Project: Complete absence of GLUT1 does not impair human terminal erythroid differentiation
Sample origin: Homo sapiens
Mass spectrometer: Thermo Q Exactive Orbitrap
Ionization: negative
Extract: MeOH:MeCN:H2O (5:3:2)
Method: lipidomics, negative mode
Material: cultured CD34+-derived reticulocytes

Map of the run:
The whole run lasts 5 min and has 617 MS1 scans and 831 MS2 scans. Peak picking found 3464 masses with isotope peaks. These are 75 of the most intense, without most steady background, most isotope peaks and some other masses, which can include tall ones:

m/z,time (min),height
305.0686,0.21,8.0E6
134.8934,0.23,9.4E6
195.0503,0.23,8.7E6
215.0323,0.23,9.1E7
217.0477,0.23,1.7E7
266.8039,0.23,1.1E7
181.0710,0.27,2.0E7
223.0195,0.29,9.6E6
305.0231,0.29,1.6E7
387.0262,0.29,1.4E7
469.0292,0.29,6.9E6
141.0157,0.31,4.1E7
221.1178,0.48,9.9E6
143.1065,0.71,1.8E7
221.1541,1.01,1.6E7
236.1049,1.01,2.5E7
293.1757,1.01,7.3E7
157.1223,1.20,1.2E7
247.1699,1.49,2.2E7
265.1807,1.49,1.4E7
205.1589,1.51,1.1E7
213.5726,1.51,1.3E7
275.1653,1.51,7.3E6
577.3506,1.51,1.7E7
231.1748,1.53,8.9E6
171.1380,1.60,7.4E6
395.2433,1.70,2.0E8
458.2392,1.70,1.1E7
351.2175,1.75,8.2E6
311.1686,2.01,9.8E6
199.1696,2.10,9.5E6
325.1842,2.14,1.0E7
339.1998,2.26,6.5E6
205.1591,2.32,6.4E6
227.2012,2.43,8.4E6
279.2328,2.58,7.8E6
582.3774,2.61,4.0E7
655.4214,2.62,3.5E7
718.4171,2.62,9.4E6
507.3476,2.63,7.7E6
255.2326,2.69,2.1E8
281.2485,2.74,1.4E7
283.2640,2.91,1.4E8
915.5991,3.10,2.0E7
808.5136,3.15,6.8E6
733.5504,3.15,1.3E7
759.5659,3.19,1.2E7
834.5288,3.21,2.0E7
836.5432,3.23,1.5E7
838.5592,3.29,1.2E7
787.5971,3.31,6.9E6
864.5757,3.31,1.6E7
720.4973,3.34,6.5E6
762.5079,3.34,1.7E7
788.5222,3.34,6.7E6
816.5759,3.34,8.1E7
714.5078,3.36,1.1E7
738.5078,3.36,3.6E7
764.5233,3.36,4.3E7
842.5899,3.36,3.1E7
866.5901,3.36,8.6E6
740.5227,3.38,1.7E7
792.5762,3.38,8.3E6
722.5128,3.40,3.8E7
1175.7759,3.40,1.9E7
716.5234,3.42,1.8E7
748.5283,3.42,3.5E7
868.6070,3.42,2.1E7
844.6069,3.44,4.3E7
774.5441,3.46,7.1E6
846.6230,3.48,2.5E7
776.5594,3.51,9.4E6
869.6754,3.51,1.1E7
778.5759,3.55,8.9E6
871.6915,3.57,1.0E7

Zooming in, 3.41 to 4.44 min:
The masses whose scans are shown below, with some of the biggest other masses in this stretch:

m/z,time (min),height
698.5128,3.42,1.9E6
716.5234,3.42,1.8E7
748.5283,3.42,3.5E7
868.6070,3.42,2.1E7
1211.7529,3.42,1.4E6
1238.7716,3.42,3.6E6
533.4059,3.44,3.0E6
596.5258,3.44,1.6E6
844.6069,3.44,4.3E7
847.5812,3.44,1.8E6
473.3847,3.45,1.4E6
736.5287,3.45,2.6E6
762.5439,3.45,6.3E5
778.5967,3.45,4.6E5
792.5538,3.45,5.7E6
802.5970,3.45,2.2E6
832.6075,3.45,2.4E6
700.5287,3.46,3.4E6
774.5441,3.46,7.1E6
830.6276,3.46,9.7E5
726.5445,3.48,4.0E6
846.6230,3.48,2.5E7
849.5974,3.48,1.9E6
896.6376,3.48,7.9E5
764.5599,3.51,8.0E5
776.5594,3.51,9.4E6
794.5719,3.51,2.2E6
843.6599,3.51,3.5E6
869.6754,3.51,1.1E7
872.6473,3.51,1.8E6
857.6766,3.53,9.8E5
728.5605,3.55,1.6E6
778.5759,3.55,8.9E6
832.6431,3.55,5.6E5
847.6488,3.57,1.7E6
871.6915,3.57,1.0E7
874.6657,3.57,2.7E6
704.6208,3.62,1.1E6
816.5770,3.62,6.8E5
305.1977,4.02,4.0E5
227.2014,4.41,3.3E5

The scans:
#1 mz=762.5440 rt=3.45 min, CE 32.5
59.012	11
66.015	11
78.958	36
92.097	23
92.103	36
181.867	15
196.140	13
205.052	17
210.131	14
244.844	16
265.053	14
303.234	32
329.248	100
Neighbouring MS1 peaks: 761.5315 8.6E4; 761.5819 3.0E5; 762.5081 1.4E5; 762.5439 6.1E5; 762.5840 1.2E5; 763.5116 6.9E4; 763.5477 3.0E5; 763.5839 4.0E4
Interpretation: Probably PC O-36:6, C44H78NO7P, as [M-H]-.

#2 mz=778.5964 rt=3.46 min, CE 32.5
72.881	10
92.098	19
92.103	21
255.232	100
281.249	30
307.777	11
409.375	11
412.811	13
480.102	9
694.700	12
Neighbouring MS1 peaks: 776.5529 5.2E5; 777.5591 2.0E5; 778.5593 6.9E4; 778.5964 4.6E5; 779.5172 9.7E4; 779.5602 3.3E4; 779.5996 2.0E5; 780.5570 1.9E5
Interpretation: Probably PC O-32:0, C40H82NO7P, as [M+CH3COO]-.

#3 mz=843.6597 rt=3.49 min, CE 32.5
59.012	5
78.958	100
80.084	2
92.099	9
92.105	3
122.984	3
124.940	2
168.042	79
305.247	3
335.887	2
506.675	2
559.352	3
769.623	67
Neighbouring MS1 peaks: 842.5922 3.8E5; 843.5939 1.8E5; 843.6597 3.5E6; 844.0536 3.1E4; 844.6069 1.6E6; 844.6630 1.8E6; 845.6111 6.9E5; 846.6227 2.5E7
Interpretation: Tentative composition C47H92N2O8P-. Class: Sphingolipids.
Fragment ions: 769.623 = C44H86N2O6P- (C3H6O2 lost) | 168.042 = C4H11NO4P-

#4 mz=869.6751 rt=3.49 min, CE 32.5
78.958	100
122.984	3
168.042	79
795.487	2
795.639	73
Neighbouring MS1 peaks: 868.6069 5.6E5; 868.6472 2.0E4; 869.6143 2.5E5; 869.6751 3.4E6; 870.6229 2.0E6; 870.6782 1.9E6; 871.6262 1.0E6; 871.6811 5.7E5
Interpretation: Ion formula C49H94N2O8P-; adduct and structure open.

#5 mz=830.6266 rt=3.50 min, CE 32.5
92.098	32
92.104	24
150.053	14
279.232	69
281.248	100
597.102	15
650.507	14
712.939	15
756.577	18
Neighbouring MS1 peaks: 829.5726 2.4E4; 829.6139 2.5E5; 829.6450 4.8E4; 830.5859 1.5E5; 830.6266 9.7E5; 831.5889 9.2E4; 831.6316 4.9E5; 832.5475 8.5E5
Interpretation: A weak lead: PE O-40:2, C45H88NO7P, [M+HCOO]-.
Fragment ions: 281.248 = C18H33O2- | 279.232 = C18H31O2-

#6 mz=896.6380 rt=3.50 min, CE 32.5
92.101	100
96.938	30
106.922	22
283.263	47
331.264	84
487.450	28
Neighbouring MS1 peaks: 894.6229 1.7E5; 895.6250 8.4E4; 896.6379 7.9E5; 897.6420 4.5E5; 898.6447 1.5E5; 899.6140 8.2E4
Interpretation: Tentative composition C50H91NO10P-. A better scan would help confirm this.
Fragment ions: 487.450 = C33H59O2- | 331.264 = C22H35O2- | 283.263 = C18H35O2-

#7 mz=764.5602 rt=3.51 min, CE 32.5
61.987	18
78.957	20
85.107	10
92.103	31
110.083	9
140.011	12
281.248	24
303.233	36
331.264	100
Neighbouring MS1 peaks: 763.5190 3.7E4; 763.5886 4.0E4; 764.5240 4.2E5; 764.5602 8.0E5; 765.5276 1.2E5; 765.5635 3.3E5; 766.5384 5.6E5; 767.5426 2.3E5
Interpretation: Tentative composition C44H79NO7P-. Class: Glycerophospholipids.
Fragment ions: 331.264 = C22H35O2- | 303.233 = C20H31O2- | 281.248 = C18H33O2- | 140.011 = C2H7NO4P-

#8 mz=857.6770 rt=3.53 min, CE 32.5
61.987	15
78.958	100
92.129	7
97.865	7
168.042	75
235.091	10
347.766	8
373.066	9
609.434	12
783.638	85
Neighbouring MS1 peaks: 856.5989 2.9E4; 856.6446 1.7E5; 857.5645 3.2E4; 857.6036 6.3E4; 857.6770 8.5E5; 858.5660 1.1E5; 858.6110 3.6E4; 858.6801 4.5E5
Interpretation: Ion formula C48H94N2O8P-; adduct and structure open. Class: Sphingolipids.
Fragment ions: 783.638 = C45H88N2O6P- (C3H6O2 lost) | 168.042 = C4H11NO4P-

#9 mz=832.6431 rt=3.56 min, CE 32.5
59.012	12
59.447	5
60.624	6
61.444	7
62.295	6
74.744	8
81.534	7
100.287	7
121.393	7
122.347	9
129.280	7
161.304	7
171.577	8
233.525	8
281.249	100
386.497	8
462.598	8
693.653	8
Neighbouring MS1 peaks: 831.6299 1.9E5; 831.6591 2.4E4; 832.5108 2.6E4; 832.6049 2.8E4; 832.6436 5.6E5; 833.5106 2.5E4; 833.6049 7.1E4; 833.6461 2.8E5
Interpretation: Tentative composition C46H91NO9P-.
Fragment ions: 281.249 = C18H33O2-

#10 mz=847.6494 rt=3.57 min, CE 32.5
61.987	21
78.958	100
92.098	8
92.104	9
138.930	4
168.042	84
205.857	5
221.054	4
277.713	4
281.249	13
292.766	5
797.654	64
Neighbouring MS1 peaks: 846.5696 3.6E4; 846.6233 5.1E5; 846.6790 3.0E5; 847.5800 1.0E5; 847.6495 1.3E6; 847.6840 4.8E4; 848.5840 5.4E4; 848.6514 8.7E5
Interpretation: Tentative composition C47H93ClN2O6P-.

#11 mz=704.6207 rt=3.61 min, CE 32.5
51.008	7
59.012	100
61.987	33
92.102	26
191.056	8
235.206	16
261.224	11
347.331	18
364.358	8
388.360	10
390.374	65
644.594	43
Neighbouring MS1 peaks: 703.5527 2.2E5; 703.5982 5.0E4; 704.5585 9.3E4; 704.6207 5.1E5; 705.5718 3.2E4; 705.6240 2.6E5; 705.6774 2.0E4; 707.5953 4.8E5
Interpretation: Ion formula C44H82NO5-; adduct and structure open.

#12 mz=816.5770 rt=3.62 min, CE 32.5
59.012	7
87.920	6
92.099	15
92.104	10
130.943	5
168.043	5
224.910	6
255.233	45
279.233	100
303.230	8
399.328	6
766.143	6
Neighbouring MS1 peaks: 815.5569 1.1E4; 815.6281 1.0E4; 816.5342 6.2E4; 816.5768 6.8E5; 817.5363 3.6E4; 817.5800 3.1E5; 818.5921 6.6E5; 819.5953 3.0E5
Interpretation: Tentative composition C44H83NO10P-. Class: Glycerophospholipids.
Fragment ions: 279.233 = C18H31O2- | 255.233 = C16H31O2- | 168.043 = C4H11NO4P-

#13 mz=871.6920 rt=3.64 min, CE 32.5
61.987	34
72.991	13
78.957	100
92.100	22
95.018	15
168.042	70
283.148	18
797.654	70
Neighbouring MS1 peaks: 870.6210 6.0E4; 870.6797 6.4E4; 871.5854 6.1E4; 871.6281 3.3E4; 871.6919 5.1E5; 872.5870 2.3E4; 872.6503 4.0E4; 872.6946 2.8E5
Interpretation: Elutes with scan 10, and the two masses fit one molecule, C47H93N2O6P, as [M+Cl]- there and [M+CH3COO]- here. So this ion is probably C49H96N2O8P-.

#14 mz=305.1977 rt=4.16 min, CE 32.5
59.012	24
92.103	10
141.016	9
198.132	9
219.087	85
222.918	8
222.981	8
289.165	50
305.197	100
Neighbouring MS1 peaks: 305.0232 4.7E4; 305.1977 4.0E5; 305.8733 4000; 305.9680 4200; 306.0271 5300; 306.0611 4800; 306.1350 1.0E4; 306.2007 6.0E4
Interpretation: Tentative formulas, best first: C15H29O6- 0.24; C16H33OS2- 0.19.

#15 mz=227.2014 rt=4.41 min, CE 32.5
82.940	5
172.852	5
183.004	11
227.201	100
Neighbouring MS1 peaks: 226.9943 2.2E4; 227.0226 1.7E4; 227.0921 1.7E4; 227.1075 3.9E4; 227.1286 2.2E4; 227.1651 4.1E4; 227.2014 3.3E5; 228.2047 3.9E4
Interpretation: Tentative composition C14H27O2-.

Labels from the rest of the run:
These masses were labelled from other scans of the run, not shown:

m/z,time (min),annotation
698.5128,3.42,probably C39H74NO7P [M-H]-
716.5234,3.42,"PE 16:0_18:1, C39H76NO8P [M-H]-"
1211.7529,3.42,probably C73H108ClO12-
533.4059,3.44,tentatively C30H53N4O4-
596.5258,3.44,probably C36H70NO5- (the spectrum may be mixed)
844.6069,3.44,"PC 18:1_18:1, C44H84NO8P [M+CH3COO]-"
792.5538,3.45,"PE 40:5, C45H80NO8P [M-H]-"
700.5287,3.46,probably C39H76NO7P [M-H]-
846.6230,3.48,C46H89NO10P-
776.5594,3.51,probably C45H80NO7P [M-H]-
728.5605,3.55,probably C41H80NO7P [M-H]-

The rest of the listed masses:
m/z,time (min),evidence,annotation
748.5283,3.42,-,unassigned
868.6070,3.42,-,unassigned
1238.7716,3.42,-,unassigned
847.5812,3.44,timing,probably [M+NO3]- of the molecule that gives 844.6069 (PC 18:1_18:1)
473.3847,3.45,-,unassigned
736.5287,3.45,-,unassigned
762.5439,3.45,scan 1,"likely PC O-36:6, C44H78NO7P [M-H]-"
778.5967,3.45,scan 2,"likely PC O-32:0, C40H82NO7P [M+CH3COO]-"
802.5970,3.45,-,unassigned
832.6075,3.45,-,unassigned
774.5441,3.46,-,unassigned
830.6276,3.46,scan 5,"tentatively PE O-40:2, C45H88NO7P [M+HCOO]-"
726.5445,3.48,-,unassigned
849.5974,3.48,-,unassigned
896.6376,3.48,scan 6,tentatively C50H91NO10P-
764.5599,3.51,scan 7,tentatively C44H79NO7P-
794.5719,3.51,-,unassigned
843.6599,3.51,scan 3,tentatively C47H92N2O8P-
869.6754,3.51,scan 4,probably C49H94N2O8P-
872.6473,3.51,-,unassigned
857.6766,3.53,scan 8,C48H94N2O8P-
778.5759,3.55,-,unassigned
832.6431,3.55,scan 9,tentatively C46H91NO9P-
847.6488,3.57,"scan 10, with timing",probably [M+Cl]- of the molecule that gives 871.6915 (C47H93N2O6P)
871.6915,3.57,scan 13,"probably C49H96N2O8P-, which with 847.6488 and 874.6657 fits [M+CH3COO]- of C47H93N2O6P"
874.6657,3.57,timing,probably [M+NO3]- of the molecule that gives 871.6915 (C47H93N2O6P)
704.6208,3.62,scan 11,probably C44H82NO5-
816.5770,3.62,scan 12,tentatively C44H83NO10P-
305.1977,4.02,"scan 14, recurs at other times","unassigned (perhaps background, or a peak's tail)"
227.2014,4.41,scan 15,tentatively C14H27O2-

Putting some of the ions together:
- At 3.44 min, 2 masses probably come from one molecule, PC 18:1_18:1 (C44H84NO8P): 844.6069 [M+CH3COO]- and 847.5812 [M+NO3]-.
- At 3.57 min, 3 masses probably come from one molecule, C47H93N2O6P: 871.6915 [M+CH3COO]-, 847.6488 [M+Cl]- and 874.6657 [M+NO3]-.